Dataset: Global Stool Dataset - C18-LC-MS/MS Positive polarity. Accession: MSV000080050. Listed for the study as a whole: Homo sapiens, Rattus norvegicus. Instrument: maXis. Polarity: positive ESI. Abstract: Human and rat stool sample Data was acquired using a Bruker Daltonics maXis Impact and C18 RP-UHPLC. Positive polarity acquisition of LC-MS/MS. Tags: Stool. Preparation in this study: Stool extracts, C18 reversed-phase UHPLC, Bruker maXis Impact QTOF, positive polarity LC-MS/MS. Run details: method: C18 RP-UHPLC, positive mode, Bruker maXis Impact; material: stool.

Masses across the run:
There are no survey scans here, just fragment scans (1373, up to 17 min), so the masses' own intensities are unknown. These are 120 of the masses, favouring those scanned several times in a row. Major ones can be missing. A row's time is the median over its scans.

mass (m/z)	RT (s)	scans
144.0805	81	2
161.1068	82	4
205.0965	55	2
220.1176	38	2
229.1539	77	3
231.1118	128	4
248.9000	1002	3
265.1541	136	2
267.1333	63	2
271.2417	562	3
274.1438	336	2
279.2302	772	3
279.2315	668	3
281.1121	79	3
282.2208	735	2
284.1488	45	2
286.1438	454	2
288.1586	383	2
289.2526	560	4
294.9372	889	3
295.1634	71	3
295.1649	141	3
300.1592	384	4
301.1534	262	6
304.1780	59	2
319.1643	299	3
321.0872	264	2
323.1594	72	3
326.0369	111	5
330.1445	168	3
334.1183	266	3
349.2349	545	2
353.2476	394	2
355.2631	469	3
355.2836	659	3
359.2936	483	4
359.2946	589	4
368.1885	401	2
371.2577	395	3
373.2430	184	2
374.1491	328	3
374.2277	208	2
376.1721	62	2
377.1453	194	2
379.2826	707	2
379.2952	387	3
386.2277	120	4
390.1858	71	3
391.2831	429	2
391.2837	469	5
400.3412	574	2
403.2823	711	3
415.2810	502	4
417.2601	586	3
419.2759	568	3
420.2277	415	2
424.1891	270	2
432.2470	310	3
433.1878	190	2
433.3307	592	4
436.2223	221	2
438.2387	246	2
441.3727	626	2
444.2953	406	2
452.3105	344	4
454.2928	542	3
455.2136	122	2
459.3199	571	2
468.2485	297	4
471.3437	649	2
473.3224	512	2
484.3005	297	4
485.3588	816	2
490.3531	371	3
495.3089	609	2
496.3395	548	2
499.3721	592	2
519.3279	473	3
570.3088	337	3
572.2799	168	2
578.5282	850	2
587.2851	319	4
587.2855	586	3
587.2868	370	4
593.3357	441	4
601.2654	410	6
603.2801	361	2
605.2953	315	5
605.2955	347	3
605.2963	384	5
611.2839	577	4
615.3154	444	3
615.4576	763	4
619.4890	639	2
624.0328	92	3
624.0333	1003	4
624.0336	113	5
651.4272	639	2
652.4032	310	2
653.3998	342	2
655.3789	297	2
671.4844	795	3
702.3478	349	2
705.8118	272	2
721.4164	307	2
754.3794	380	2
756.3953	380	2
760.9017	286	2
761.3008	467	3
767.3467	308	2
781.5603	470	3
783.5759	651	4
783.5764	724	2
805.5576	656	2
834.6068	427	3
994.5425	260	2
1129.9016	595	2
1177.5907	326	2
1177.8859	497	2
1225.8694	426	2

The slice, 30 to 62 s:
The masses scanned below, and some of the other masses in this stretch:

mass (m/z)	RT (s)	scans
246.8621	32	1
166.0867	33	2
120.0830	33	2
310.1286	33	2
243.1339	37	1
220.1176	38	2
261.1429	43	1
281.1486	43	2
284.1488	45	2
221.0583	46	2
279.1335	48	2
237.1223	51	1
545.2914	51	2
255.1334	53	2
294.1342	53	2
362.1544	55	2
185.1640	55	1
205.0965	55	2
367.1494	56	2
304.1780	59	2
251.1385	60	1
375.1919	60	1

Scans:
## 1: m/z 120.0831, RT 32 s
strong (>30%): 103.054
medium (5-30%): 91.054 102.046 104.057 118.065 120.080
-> Ion formula C8H10N+; adduct and structure open.
Annotated peaks: m/z 91.054 C7H7+ (CH3N lost); m/z 103.054 C8H7+ (NH3 lost); m/z 120.080 precursor

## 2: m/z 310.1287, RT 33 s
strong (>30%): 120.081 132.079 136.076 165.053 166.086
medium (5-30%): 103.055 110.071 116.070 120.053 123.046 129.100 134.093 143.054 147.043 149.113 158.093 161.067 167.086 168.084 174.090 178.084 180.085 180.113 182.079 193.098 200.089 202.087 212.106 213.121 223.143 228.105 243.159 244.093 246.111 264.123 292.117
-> Ion formula C15H20NO6+; adduct and structure open.
Annotated peaks: m/z 103.055 C8H7+; m/z 116.070 C5H10NO2+ (C10H10O4 lost); m/z 120.081 C8H10N+ (C7H10O6 lost); m/z 136.076 C8H10NO+ (C7H10O5 lost); m/z 147.043 C9H7O2+ (C6H13NO4 lost); m/z 165.053 C9H9O3+ (C6H11NO3 lost); m/z 166.086 C9H12NO2+ (C6H8O4 lost); m/z 174.090 C11H12NO+ (C4H8O5 lost); m/z 180.085 C6H14NO5+ (C9H6O lost); m/z 180.113 C11H16O2+•; m/z 212.106 C14H14NO+; m/z 244.093 C11H16O6+•; m/z 246.111 C14H16NO3+ (CH2O2 + H2O lost); m/z 264.123 C14H18NO4+ (CH2O2 lost); m/z 292.117 C15H18NO5+ (H2O lost)

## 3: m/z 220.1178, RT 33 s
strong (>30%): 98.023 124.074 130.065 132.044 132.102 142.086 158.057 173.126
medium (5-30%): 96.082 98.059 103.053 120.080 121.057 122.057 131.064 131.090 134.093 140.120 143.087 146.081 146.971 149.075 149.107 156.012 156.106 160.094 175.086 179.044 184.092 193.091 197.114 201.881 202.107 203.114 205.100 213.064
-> Ion formula C9H18NO5+; adduct and structure open.
Annotated peaks: m/z 98.023 C4H4NO2+; m/z 98.059 C5H8NO+ (C4H10O4 lost); m/z 120.080 C8H10N+; m/z 124.074 C7H10NO+; m/z 130.065 C9H8N+; m/z 132.044 C8H6NO+; m/z 132.102 C6H14NO2+ (C3H4O3 lost); m/z 142.086 C7H12NO2+ (C2H6O3 lost); m/z 146.081 C6H12NO3+ (C3H6O2 lost); m/z 202.107 C9H16NO4+ (H2O lost)

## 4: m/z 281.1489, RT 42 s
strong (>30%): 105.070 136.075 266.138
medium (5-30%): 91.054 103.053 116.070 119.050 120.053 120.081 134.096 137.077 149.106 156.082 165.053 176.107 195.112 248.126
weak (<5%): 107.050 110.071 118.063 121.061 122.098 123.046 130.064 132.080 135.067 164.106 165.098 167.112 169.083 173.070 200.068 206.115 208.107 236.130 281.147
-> C14H21N2O4+; most likely C14H20N2O4 as [M+H]+. No structure assigned.
Annotated peaks: m/z 91.054 C7H7+ (C7H14N2O4 lost); m/z 105.070 C8H9+ (C6H12N2O4 lost); m/z 116.070 C5H10NO2+ (C9H11NO2 lost); m/z 119.050 C8H7O+ (C6H14N2O3 lost); m/z 120.081 C8H10N+ (C6H11NO4 lost); m/z 130.064 C9H8N+ (C5H13NO4 lost); m/z 134.096 C9H12N+ (C5H9NO4 lost); m/z 136.075 C8H10NO+ (C6H11NO3 lost); m/z 149.106 C9H13N2+ (C5H8O4 lost); m/z 176.107 C11H14NO+ (C3H7NO3 lost); m/z 195.112 C10H15N2O2+ (C4H6O2 lost); m/z 281.147 precursor

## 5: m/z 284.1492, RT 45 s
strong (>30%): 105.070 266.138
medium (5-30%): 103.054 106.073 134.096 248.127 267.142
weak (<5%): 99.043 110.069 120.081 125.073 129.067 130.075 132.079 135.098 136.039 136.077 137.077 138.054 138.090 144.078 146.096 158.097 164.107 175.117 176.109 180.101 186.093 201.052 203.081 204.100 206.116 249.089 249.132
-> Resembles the [M+H]+ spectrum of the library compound (OCC(O)C(O)C(O)C(CO)NCCc1ccccc1, m/z 286.1649); the precursor differs by -H2. So [M+H]+ of C14H21NO5. Treat the relationship as a lead only.
Annotated peaks: m/z 103.054 C8H7+ (C6H15NO5 lost); m/z 105.070 C8H9+ (C6H13NO5 lost); m/z 120.081 C8H10N+ (C6H12O5 lost); m/z 132.079 C9H10N+ (C5H12O5 lost); m/z 134.096 C9H12N+ (C5H10O5 lost); m/z 146.096 C10H12N+ (C4H10O5 lost); m/z 158.097 C11H12N+; m/z 164.107 C10H14NO+ (C4H8O4 lost); m/z 248.127 C14H18NO3+ (2 H2O lost); m/z 266.138 C14H20NO4+ (H2O lost)

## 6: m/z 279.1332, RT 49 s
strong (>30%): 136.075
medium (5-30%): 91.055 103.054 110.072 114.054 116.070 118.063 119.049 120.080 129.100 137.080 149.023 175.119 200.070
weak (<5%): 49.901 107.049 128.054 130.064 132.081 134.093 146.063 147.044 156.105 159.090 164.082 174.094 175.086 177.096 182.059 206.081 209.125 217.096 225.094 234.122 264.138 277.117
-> C14H19N2O4+; most likely C14H18N2O4 as [M+H]+. No structure assigned. Likely class: Carboxylic acids and derivatives.
Annotated peaks: m/z 91.055 C7H7+ (C7H12N2O4 lost); m/z 103.054 C8H7+ (C6H12N2O4 lost); m/z 107.049 C7H7O+ (C7H12N2O3 lost); m/z 114.054 C5H8NO2+ (C9H11NO2 lost); m/z 116.070 C5H10NO2+ (C9H9NO2 lost); m/z 119.049 C8H7O+ (C6H12N2O3 lost); m/z 120.080 C8H10N+ (C6H9NO4 lost); m/z 130.064 C9H8N+ (C5H11NO4 lost); m/z 136.075 C8H10NO+ (C6H9NO3 lost); m/z 147.044 C9H7O2+ (C5H12N2O2 lost); m/z 149.023 C8H5O3+ (C6H14N2O lost); m/z 175.086 C10H11N2O+ (C4H8O3 lost); m/z 182.059 C12H8NO+; m/z 200.070 C12H10NO2+; m/z 217.096 C12H13N2O2+ (C2H6O2 lost)

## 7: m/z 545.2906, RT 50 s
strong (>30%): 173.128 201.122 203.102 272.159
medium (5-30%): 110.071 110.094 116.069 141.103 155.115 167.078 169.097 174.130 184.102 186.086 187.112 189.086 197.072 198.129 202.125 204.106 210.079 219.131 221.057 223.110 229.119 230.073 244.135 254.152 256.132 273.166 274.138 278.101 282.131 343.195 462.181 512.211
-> [M+H]+ of C23H40N6O9; a weak lead is CC(NC(=O)C(NC(=O)C(N)C(C)O)C(C)C)C(=O)NC(C)C(=O)N1CCCC1C(=O)NC(CO)C(=O)O or something close to it. A better scan would help confirm this.
Annotated peaks: m/z 110.071 C5H8N3+; m/z 169.097 C8H13N2O2+; m/z 173.128 C8H17N2O2+; m/z 186.086 C7H12N3O3+; m/z 189.086 C7H13N2O4+; m/z 201.122 C9H17N2O3+; m/z 203.102 C8H15N2O4+; m/z 229.119 C11H13N6+; m/z 256.132 C16H18NO2+; m/z 272.159 C12H22N3O4+; m/z 273.166 C10H21N6O3+; m/z 278.101 C14H16NO5+
Chance of each structure for C23H40N6O9 [M+H]+: CC(NC(=O)C(NC(=O)C(N)C(C)O)C(C)C)C(=O)NC(C)C(=O)N1CCCC1C(=O)NC(CO)C(=O)O: 0.33; none of these: 0.67

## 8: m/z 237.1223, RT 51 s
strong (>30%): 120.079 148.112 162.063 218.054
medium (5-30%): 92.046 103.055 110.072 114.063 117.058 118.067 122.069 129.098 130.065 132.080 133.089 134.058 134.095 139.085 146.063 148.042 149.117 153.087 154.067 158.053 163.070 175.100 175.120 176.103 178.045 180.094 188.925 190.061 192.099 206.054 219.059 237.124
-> Best ion formula, uncertain: C12H17N2O3+. A better scan would help confirm this.

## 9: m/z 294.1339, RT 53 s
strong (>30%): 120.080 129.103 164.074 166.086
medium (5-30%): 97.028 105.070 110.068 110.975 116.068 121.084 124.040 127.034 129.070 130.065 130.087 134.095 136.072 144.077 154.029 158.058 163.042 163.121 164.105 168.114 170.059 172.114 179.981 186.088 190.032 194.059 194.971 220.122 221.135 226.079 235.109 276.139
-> Best ion formula, uncertain: C15H20NO5+.

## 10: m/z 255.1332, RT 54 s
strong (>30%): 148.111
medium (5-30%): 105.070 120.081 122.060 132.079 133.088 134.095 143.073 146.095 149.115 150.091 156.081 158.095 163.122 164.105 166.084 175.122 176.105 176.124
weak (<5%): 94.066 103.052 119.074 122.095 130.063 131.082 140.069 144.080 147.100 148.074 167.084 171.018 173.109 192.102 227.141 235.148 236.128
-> C12H19N2O4+; most likely C12H18N2O4 as [M+H]+. No structure assigned.
Annotated peaks: m/z 105.070 C8H9+ (C4H10N2O4 lost); m/z 120.081 C8H10N+ (C4H9NO4 lost); m/z 122.060 C7H8NO+ (C5H11NO3 lost); m/z 133.088 C9H11N+•; m/z 134.095 C9H12N+ (C3H7NO4 lost); m/z 146.095 C10H12N+ (C2H7NO4 lost); m/z 148.111 C10H14N+ (C2H5NO4 lost); m/z 150.091 C9H12NO+ (C3H7NO3 lost); m/z 156.081 C11H10N+; m/z 158.095 C11H12N+; m/z 163.122 C10H15N2+ (C2H4O4 lost); m/z 175.122 C11H15N2+ (CH4O4 lost); m/z 176.105 C11H14NO+ (CH5NO3 lost)

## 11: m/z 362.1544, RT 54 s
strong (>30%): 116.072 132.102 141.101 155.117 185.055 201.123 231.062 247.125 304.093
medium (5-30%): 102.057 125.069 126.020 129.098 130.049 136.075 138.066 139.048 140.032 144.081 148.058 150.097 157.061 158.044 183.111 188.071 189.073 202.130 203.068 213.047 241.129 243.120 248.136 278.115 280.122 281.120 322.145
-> Best ion formula, uncertain: C14H24N3O8+. A better scan would help confirm this.
Annotated peaks: m/z 130.049 C5H8NO3+; m/z 132.102 C6H14NO2+; m/z 136.075 C8H10NO+; m/z 138.066 C6H8N3O+; m/z 144.081 C10H10N+; m/z 155.117 C8H15N2O+; m/z 157.061 C6H9N2O3+; m/z 158.044 C6H8NO4+; m/z 183.111 C9H15N2O2+ (C5H9NO6 lost); m/z 185.055 C7H9N2O4+ (C7H15NO4 lost); m/z 188.071 C11H10NO2+; m/z 201.123 C9H17N2O3+ (C5H7NO5 lost); m/z 241.129 C9H21O7+ (C5H3N3O lost); m/z 243.120 C10H17N3O4+•
Chance of each structure for C14H23N3O8 [M+H]+: Asp-Asp-Leu, CC(C)CC(NC(=O)C(CC(=O)O)NC(=O)C(N)CC(=O)O)C(=O)O: 0.10; Asp-Asp-Ile, CCC(C)C(NC(=O)C(CC(=O)O)NC(=O)C(N)CC(=O)O)C(=O)O: 0.06; Asp-Glu-Val, CC(C)C(NC(=O)C(CCC(=O)O)NC(=O)C(N)CC(=O)O)C(=O)O: 0.03; none of these: 0.81

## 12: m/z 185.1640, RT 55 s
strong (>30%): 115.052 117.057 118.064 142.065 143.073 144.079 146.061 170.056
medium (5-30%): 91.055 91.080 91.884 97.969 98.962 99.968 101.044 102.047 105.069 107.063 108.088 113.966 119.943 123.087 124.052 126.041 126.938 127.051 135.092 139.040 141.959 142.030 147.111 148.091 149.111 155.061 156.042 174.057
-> No confident formula. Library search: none.

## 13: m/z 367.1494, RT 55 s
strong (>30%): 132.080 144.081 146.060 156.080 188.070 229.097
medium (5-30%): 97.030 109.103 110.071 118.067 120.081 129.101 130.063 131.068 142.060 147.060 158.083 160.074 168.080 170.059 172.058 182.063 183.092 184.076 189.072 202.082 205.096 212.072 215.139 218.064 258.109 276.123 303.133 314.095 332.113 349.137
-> [M+H]+ of C17H22N2O7. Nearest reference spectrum 1-beta-D-Glucopyranosyl-L-tryptophan, NC(Cc1cn(C2OC(CO)C(O)C(O)C2O)c2ccccc12)C(=O)O; the fit is partial, so an isomer is as likely. (Nucleosides, nucleotides, and analogues / Nucleoside and nucleotide analogues).
Annotated peaks: m/z 132.080 C9H10N+; m/z 144.081 C10H10N+; m/z 146.060 C9H8NO+; m/z 156.080 C11H10N+; m/z 168.080 C12H10N+ (C5H13NO7 lost); m/z 170.059 C11H8NO+ (C6H15NO6 lost); m/z 183.092 C12H11N2+ (C5H12O7 lost); m/z 188.070 C11H10NO2+ (C6H13NO5 lost); m/z 229.097 C13H13N2O2+ (C4H10O5 lost); m/z 258.109 C12H18O6+•; m/z 276.123 C15H18NO4+ (C2H5NO3 lost); m/z 303.133 C16H19N2O4+ (CH2O2 + H2O lost); m/z 332.113 C17H18NO6+ (H2O + NH3 lost)

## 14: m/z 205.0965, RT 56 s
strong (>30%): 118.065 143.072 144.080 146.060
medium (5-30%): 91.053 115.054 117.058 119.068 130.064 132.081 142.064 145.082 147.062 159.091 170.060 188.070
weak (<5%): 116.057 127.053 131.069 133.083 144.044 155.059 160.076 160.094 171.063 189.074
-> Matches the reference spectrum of Tryptophan. Formula C11H12N2O2, ion [M+H]+, structure NC(Cc1c[nH]c2ccccc12)C(=O)O.
Annotated peaks: m/z 115.054 C9H7+ (C2H6N2O2 lost); m/z 118.065 C8H8N+ (piece *c1c[nH]c2ccccc12); m/z 127.053 C10H7+ (CH6N2O2 lost); m/z 130.064 C9H8N+ indolylmethyl (quinolinium); m/z 132.081 C9H10N+ (piece *Cc1c[nH]c2ccccc12); m/z 142.064 C10H8N+ (CH5NO2 lost); m/z 143.072 C10H9N+•; m/z 144.080 C10H10N+ (CH3NO2 lost); m/z 146.060 C9H8NO+ (C2H5NO lost); m/z 159.091 C10H11N2+ tryptophan immonium; m/z 170.060 C11H8NO+ (H2O + NH3 lost); m/z 188.070 C11H10NO2+ (NH3 lost)

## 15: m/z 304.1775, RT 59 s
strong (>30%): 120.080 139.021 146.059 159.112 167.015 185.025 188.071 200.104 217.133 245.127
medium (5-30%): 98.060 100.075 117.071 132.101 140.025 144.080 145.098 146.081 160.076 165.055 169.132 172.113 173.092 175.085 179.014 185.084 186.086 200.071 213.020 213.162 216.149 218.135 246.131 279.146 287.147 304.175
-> Fragments with one fitting formula: 144.080 C10H10N+, 120.080 C8H10N+, 98.060 C5H8NO+. Commonly read as 120.080 (phenylalanine immonium), though other structures fit. No confident formula. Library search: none.

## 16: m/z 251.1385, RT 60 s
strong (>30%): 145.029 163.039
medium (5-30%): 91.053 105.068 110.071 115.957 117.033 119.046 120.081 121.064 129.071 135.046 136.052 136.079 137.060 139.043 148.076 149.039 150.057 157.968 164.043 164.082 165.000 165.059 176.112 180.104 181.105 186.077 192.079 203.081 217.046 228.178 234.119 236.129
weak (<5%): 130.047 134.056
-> [M+H]+ of C13H18N2O3; a weak lead is Caffeoyl putrescin, NCCCCNC(=O)C=Cc1ccc(O)c(O)c1 or something close to it.
Annotated peaks: m/z 117.033 C8H5O+ (C5H14N2O2 lost); m/z 120.081 C8H10N+ (C5H9NO3 lost); m/z 121.064 C8H9O+ (C5H10N2O2 lost); m/z 137.060 C8H9O2+ (C5H10N2O lost); m/z 148.076 C9H10NO+ (C4H9NO2 lost); m/z 163.039 C9H7O3+ (C4H12N2 lost); m/z 203.081 C11H11N2O2+
Chance of each structure for C13H18N2O3 [M+H]+: Caffeoyl putrescin, NCCCCNC(=O)C=Cc1ccc(O)c(O)c1: 0.45; none of these: 0.55

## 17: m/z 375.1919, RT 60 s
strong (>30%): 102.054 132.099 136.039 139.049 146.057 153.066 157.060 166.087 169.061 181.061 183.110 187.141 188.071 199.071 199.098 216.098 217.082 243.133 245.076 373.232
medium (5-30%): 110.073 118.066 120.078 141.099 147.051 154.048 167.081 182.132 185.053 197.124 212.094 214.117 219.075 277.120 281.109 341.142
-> Best ion formula, uncertain: C20H27N2O5+.
Annotated peaks: m/z 102.054 C4H8NO2+; m/z 136.039 C7H6NO2+; m/z 139.049 C6H7N2O2+; m/z 153.066 C7H9N2O2+; m/z 157.060 C6H9N2O3+; m/z 166.087 C9H12NO2+; m/z 167.081 C8H11N2O2+; m/z 169.061 C7H9N2O3+; m/z 181.061 C8H9N2O3+ (C12H18O2 lost); m/z 188.071 C11H10NO2+ (C9H17NO3 lost); m/z 199.071 C8H11N2O4+ (C12H16O lost); m/z 199.098 C13H13NO+•; m/z 212.094 C13H12N2O+•; m/z 217.082 C8H13N2O5+ (C12H14 lost); m/z 219.075 C11H11N2O3+ (C9H16O2 lost); m/z 243.133 C11H19N2O4+ (C9H8O lost)

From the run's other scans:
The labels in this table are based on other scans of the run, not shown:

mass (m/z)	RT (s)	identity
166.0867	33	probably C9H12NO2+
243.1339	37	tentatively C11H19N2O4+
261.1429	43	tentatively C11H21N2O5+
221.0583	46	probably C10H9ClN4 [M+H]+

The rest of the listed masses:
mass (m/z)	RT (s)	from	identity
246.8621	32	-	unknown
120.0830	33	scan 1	C8H10N+
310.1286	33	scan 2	C15H20NO6+
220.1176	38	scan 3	C9H18NO5+
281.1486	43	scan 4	probably C14H20N2O4 [M+H]+
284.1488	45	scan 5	probably C14H21NO5 [M+H]+
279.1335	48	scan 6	probably C14H18N2O4 [M+H]+
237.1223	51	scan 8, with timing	probably [M+H-H2O]+ of the molecule that gives 255.1334 (C12H18N2O4)
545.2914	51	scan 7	tentatively CC(NC(=O)C(NC(=O)C(N)C(C)O)C(C)C)C(=O)NC(C)C(=O)N1CCCC1C(=O)NC(CO)C(=O)O or an isomer, C23H40N6O9 [M+H]+
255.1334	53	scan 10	probably C12H18N2O4 [M+H]+
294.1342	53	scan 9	tentatively C15H20NO5+
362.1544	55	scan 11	tentatively C14H24N3O8+
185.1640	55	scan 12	unknown
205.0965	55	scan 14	putatively Tryptophan, C11H12N2O2 [M+H]+
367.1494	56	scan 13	tentatively 1-beta-D-Glucopyranosyl-L-tryptophan or an isomer, C17H22N2O7 [M+H]+
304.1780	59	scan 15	unknown
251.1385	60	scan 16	tentatively Caffeoyl putrescin or an isomer, C13H18N2O3 [M+H]+
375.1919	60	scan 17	tentatively C20H27N2O5+

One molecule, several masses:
- At 53 s, 2 masses probably come from one molecule, C12H18N2O4: 255.1334 [M+H]+ and 237.1223 [M+H-H2O]+.